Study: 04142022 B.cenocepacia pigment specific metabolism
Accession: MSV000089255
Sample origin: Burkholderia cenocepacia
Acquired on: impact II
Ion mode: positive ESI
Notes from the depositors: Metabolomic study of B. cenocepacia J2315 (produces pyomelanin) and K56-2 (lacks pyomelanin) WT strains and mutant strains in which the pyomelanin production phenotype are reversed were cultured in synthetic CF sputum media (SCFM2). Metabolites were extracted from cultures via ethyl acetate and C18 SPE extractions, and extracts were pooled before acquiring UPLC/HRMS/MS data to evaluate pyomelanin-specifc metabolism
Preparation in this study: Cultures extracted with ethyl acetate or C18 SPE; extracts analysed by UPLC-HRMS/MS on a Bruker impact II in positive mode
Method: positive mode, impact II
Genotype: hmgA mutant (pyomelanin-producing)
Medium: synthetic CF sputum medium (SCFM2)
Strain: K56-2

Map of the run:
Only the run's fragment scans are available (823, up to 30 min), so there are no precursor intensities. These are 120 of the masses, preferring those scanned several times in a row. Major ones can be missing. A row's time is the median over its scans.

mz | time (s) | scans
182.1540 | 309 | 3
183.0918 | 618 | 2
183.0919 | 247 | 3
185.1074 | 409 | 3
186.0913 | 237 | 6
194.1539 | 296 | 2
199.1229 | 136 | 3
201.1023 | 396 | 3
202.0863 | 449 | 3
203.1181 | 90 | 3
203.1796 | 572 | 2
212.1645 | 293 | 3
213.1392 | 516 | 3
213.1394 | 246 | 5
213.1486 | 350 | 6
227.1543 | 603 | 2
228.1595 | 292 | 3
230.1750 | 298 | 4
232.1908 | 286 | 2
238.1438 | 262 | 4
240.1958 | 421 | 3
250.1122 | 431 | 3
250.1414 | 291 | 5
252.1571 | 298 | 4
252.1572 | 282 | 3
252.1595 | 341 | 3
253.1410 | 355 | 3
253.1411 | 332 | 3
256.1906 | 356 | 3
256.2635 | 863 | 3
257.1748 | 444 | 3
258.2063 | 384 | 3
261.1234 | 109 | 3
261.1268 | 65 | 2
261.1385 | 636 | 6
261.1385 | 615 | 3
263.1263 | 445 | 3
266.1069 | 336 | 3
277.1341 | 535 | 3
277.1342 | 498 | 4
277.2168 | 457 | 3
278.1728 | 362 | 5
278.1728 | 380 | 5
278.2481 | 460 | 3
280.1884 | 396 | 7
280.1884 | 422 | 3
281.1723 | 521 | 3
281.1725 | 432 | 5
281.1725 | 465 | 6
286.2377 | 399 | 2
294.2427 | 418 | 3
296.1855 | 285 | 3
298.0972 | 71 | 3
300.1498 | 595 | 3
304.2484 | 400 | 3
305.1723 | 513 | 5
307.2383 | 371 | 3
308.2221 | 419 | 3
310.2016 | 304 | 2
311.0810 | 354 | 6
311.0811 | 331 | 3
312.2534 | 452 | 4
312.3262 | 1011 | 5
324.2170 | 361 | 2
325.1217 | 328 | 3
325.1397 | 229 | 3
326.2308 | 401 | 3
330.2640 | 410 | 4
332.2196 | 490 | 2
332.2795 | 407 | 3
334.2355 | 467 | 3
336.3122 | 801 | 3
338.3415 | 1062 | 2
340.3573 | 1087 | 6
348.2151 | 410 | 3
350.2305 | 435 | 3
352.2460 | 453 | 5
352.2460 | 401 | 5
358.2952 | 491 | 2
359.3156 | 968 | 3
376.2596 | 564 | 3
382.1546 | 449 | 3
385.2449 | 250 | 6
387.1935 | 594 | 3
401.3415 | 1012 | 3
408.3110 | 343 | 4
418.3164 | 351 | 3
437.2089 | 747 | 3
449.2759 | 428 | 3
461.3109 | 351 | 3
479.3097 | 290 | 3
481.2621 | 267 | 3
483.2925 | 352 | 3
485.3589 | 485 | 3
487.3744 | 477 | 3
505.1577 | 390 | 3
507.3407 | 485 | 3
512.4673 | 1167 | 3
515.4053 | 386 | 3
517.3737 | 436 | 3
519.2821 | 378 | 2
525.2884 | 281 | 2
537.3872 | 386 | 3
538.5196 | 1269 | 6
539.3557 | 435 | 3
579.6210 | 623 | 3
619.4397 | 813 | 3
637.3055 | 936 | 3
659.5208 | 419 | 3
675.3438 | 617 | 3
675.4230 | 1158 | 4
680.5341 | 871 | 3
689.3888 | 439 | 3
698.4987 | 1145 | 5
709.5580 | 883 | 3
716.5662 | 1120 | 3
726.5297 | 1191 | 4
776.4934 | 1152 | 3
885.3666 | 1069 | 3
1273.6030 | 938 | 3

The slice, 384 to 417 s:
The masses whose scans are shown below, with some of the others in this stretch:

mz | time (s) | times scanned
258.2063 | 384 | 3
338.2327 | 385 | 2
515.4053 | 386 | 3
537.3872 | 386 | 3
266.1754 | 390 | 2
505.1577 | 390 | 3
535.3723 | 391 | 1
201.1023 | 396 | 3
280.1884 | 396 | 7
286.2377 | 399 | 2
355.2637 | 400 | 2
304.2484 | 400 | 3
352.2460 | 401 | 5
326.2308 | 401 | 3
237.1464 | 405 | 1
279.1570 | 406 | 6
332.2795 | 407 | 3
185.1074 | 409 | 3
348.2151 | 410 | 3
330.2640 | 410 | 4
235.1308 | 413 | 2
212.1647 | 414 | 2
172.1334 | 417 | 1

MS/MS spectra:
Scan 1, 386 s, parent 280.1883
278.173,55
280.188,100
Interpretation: Best ion formula, uncertain: C14H27NNaO3+.

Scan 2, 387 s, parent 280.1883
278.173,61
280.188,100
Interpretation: Best ion formula, uncertain: C14H27NNaO3+.

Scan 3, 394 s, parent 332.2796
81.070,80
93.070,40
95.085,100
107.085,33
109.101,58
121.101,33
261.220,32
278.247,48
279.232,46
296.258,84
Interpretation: The ion is C18H38NO4+.
Peak assignments:
- 81.070 = C6H9+
- 93.070 = C7H9+
- 95.085 = C7H11+
- 107.085 = C8H11+
- 109.101 = C8H13+
- 121.101 = C9H13+
- 261.220 = C18H29O+
- 278.247 = C18H32NO+ (3 H2O lost)
- 279.232 = C18H31O2+ (2 H2O + NH3 lost)
- 296.258 = C18H34NO2+ (2 H2O lost)

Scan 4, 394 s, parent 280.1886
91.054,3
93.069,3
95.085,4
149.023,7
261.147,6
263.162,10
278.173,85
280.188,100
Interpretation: Best ion formula, uncertain: C14H27NNaO3+.

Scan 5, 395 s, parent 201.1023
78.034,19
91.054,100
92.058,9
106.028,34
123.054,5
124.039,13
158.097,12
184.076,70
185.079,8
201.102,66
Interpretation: Ion C12H13N2O+; neutral C12H12N2O, RDBE 8; structure open.
Peak assignments:
- 78.034 = C5H4N+
- 91.054 = C7H7+
- 106.028 = C6H4NO+ (C6H9N lost)
- 123.054 = C6H7N2O+ (C6H6 lost)
- 158.097 = C11H12N+ (HNCO lost)
- 184.076 = C12H10NO+ (NH3 lost)
- 201.102 = C12H13N2O+ precursor

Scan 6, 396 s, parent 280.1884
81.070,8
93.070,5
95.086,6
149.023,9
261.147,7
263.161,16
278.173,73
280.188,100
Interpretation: Best ion formula, uncertain: C14H27NNaO3+.

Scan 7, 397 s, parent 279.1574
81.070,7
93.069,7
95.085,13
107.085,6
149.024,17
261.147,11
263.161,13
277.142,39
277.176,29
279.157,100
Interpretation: Best ion formula, uncertain: C14H24NaO4+.

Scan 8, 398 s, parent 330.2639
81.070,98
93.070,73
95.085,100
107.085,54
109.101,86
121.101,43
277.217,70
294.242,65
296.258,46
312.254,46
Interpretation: The ion is C18H36NO4+.
Peak assignments:
- 81.070 = C6H9+
- 93.070 = C7H9+
- 95.085 = C7H11+
- 107.085 = C8H11+
- 109.101 = C8H13+
- 121.101 = C9H13+
- 277.217 = C18H29O2+ (2 H2O + NH3 lost)
- 294.242 = C18H32NO2+ (2 H2O lost)
- 312.254 = C18H34NO3+ (H2O lost)

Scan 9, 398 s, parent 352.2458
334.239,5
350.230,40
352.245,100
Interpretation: Best ion formula, uncertain: C18H35NNaO4+.

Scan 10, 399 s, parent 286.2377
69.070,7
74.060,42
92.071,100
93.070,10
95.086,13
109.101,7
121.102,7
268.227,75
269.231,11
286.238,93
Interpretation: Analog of FA 13:1 amide of threonine; mass difference -27.9949, -CO. That gives C16H31NO3 ([M+H]+). Treat the relationship as a lead only.
Peak assignments:
- 69.070 = C5H9+
- 74.060 = C3H8NO+
- 92.071 = C3H10NO2+
- 93.070 = C7H9+
- 95.086 = C7H11+
- 109.101 = C8H13+
- 121.102 = C9H13+
- 268.227 = C16H30NO2+ (H2O lost)
- 286.238 = C16H32NO3+ precursor

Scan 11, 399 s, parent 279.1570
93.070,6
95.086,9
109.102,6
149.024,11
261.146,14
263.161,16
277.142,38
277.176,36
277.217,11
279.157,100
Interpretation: Best ion formula, uncertain: C14H24NaO4+.

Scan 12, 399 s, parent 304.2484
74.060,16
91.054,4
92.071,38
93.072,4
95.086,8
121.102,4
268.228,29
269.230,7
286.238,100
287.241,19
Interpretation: Ion C16H34NO4+, likely [M+H]+ of C16H33NO4; structure open.
Peak assignments:
- 74.060 = C3H8NO+
- 91.054 = C7H7+
- 92.071 = C3H10NO2+
- 95.086 = C7H11+
- 121.102 = C9H13+
- 268.228 = C16H30NO2+ (2 H2O lost)
- 286.238 = C16H32NO3+ (H2O lost)

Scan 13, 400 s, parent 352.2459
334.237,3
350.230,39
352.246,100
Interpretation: Best ion formula, uncertain: C18H35NNaO4+.

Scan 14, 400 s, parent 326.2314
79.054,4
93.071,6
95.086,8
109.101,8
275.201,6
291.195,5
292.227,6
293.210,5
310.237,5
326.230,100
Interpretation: Elutes with scan 12, and the two masses fit one molecule, C16H33NO4, as [M+H]+ there and [M+Na]+ here. That would make the ion C16H33NNaO4+.
Peak assignments:
- 79.054 = C6H7+
- 93.071 = C7H9+
- 95.086 = C7H11+
- 109.101 = C8H13+
- 326.230 = C16H33NNaO4+ precursor

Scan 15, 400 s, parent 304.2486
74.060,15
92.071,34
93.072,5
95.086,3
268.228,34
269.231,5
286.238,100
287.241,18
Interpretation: Ion C16H34NO4+, likely [M+H]+ of C16H33NO4; structure open.
Peak assignments:
- 74.060 = C3H8NO+
- 92.071 = C3H10NO2+
- 268.228 = C16H30NO2+ (2 H2O lost)
- 286.238 = C16H32NO3+ (H2O lost)

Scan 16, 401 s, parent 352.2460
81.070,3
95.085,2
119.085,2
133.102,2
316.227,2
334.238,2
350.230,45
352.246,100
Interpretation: The ion is C18H35NNaO4+.

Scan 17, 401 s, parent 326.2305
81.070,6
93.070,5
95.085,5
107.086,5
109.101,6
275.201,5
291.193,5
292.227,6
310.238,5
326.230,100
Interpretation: Elutes with scan 12, and the two masses fit one molecule, C16H33NO4, as [M+H]+ there and [M+Na]+ here. So this ion is probably C16H33NNaO4+.
Peak assignments:
- 81.070 = C6H9+
- 93.070 = C7H9+
- 95.085 = C7H11+
- 107.086 = C8H11+
- 109.101 = C8H13+
- 326.230 = C16H33NNaO4+ precursor

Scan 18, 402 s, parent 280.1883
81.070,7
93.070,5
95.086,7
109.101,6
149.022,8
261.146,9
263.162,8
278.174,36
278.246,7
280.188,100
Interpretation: Best ion formula, uncertain: C14H27NNaO3+.

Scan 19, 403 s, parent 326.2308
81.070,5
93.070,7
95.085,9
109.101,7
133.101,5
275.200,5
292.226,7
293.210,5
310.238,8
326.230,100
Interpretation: Appears at about the same time as scan 12, and the two masses fit one molecule, C16H33NO4, as [M+H]+ there and [M+Na]+ here. The ion is then C16H33NNaO4+.
Peak assignments:
- 81.070 = C6H9+
- 93.070 = C7H9+
- 95.085 = C7H11+
- 109.101 = C8H13+
- 133.101 = C10H13+
- 326.230 = C16H33NNaO4+ precursor

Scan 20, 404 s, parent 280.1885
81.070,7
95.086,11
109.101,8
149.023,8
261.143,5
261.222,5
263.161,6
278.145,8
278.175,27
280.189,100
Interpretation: Best ion formula, uncertain: C14H27NNaO3+.

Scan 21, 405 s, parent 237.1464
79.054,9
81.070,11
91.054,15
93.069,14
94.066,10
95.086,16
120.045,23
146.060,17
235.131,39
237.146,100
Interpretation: Best ion formula, uncertain: C12H22NaO3+. This spectrum alone may not be enough to confirm it.

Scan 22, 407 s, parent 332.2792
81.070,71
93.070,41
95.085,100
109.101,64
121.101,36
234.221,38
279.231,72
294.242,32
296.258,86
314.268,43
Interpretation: The ion is C18H38NO4+.
Peak assignments:
- 81.070 = C6H9+
- 93.070 = C7H9+
- 95.085 = C7H11+
- 109.101 = C8H13+
- 121.101 = C9H13+
- 234.221 = C16H28N+
- 279.231 = C18H31O2+ (2 H2O + NH3 lost)
- 296.258 = C18H34NO2+ (2 H2O lost)
- 314.268 = C18H36NO3+ (H2O lost)

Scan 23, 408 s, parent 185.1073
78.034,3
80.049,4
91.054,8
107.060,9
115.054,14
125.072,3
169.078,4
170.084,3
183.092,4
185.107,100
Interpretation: Ion C12H13N2+, likely [M+H]+ of C12H12N2; structure open.
Chance of each structure for C12H12N2 [M+H]+:
- 2-benzyl-5-methylpyrazine, Cc1cnc(Cc2ccccc2)cn1, p=20%
- 2-benzyl-3-methylpyrazine, Cc1nccnc1Cc1ccccc1, p=16%
- 2-benzyl-6-methylpyrazine, Cc1cncc(Cc2ccccc2)n1, p=3%
- something else, p=61%
Peak assignments:
- 78.034 = C5H4N+
- 80.049 = C5H6N+
- 91.054 = C7H7+ (C5H6N2 lost)
- 107.060 = C6H7N2+ (C6H6 lost)
- 115.054 = C9H7+ (C3H6N2 lost)
- 170.084 = C11H10N2+•
- 185.107 = C12H13N2+ precursor

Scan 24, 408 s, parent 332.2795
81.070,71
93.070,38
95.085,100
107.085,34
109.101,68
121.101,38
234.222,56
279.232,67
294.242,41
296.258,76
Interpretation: Ion C18H38NO4+, likely [M+H]+ of C18H37NO4; structure open.
Chance of each structure for C18H37NO4 [M+H]+:
- NC(=O)CCCCCCCC(O)C(O)CCCCCCCCO (in silico), p=10%
- something else, p=90%
Peak assignments:
- 81.070 = C6H9+
- 93.070 = C7H9+
- 95.085 = C7H11+
- 107.085 = C8H11+
- 109.101 = C8H13+
- 121.101 = C9H13+
- 234.222 = C16H28N+
- 279.232 = C18H31O2+ (2 H2O + NH3 lost)
- 296.258 = C18H34NO2+ (2 H2O lost)

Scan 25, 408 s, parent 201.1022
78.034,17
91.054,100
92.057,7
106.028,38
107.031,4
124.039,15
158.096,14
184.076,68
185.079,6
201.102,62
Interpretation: C12H13N2O+ fits the precursor's mass; [M+H]+ of C12H12N2O. Structure not assigned.
Peak assignments:
- 78.034 = C5H4N+
- 91.054 = C7H7+
- 106.028 = C6H4NO+ (C6H9N lost)
- 158.096 = C11H12N+ (HNCO lost)
- 184.076 = C12H10NO+ (NH3 lost)
- 201.102 = C12H13N2O+ precursor

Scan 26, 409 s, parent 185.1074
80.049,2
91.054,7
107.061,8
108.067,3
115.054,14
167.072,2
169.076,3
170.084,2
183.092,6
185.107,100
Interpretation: Ion C12H13N2+, likely [M+H]+ of C12H12N2; structure open.
Chance of each structure for C12H12N2 [M+H]+:
- 2-benzyl-5-methylpyrazine, Cc1cnc(Cc2ccccc2)cn1, p=20%
- 2-benzyl-3-methylpyrazine, Cc1nccnc1Cc1ccccc1, p=16%
- 2-benzyl-6-methylpyrazine, Cc1cncc(Cc2ccccc2)n1, p=3%
- something else, p=61%
Peak assignments:
- 80.049 = C5H6N+
- 91.054 = C7H7+ (C5H6N2 lost)
- 107.061 = C6H7N2+ (C6H6 lost)
- 115.054 = C9H7+ (C3H6N2 lost)
- 167.072 = C12H9N+•
- 169.076 = C11H9N2+ (CH4 lost)
- 170.084 = C11H10N2+•
- 185.107 = C12H13N2+ precursor

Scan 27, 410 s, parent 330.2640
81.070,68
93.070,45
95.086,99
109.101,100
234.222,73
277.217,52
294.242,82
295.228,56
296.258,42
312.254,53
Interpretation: The ion is C18H36NO4+.
Peak assignments:
- 81.070 = C6H9+
- 93.070 = C7H9+
- 95.086 = C7H11+
- 109.101 = C8H13+
- 234.222 = C16H28N+
- 277.217 = C18H29O2+ (2 H2O + NH3 lost)
- 294.242 = C18H32NO2+ (2 H2O lost)
- 312.254 = C18H34NO3+ (H2O lost)

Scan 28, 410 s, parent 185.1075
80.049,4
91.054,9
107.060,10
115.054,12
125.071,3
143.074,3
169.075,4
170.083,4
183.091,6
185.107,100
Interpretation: Ion C12H13N2+, likely [M+H]+ of C12H12N2; structure open.
Chance of each structure for C12H12N2 [M+H]+:
- 2-benzyl-5-methylpyrazine, Cc1cnc(Cc2ccccc2)cn1, p=20%
- 2-benzyl-3-methylpyrazine, Cc1nccnc1Cc1ccccc1, p=16%
- 2-benzyl-6-methylpyrazine, Cc1cncc(Cc2ccccc2)n1, p=3%
- something else, p=61%
Peak assignments:
- 80.049 = C5H6N+
- 91.054 = C7H7+ (C5H6N2 lost)
- 107.060 = C6H7N2+ (C6H6 lost)
- 115.054 = C9H7+ (C3H6N2 lost)
- 143.074 = C10H9N+•
- 170.083 = C11H10N2+•
- 185.107 = C12H13N2+ precursor

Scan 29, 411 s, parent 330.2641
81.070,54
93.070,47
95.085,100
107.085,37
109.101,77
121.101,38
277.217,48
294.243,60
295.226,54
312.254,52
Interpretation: The ion is C18H36NO4+.
Peak assignments:
- 81.070 = C6H9+
- 93.070 = C7H9+
- 95.085 = C7H11+
- 107.085 = C8H11+
- 109.101 = C8H13+
- 121.101 = C9H13+
- 277.217 = C18H29O2+ (2 H2O + NH3 lost)
- 294.243 = C18H32NO2+ (2 H2O lost)
- 295.226 = C18H31O3+ (H2O + NH3 lost)
- 312.254 = C18H34NO3+ (H2O lost)

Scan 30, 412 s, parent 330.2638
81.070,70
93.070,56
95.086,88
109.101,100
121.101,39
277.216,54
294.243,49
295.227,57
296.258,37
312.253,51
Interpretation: The ion is C18H36NO4+.
Peak assignments:
- 81.070 = C6H9+
- 93.070 = C7H9+
- 95.086 = C7H11+
- 109.101 = C8H13+
- 121.101 = C9H13+
- 277.216 = C18H29O2+ (2 H2O + NH3 lost)
- 294.243 = C18H32NO2+ (2 H2O lost)
- 295.227 = C18H31O3+ (H2O + NH3 lost)
- 312.253 = C18H34NO3+ (H2O lost)

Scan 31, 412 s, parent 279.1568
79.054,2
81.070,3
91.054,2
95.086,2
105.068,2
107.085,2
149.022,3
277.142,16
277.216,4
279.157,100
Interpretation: Ion C14H24NaO4+, likely [M+Na]+ of C14H24O4; structure open.

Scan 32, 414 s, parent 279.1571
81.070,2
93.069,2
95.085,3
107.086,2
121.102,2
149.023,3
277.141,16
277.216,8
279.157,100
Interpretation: Ion C14H24NaO4+, likely [M+Na]+ of C14H24O4; structure open.

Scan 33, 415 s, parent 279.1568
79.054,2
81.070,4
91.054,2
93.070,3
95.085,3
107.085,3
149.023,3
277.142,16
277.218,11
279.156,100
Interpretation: Ion C14H24NaO4+, likely [M+Na]+ of C14H24O4; structure open.

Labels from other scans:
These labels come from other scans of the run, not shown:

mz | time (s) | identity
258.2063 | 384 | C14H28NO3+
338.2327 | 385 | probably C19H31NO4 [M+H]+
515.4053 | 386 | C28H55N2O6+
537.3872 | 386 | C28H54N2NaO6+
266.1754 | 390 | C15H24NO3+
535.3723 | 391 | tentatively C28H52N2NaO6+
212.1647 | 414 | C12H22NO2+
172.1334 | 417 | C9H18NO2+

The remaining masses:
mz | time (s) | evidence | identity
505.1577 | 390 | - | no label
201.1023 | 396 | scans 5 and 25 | probably C12H12N2O [M+H]+
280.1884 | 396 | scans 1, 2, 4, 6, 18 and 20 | tentatively C14H27NNaO3+
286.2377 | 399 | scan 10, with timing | probably [M+H-H2O]+ of the molecule that gives 304.2484 (C16H33NO4)
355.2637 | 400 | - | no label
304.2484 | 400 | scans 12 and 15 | probably C16H33NO4 [M+H]+
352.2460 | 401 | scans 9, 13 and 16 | tentatively C18H35NNaO4+
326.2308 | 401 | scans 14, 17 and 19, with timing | probably [M+Na]+ of the molecule that gives 304.2484 (C16H33NO4)
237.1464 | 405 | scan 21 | tentatively C12H22NaO3+
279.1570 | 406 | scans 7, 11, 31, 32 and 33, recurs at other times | probably C14H24O4 [M+Na]+ (perhaps background, or a peak's tail)
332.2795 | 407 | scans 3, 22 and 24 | probably C18H37NO4 [M+H]+
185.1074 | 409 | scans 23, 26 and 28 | probably C12H12N2 [M+H]+
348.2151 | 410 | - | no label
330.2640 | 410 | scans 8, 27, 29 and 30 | C18H36NO4+
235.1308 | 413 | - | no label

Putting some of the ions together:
- At 400 s, 3 masses probably come from one molecule, C16H33NO4: 304.2484 [M+H]+, 326.2308 [M+Na]+ and 286.2377 [M+H-H2O]+.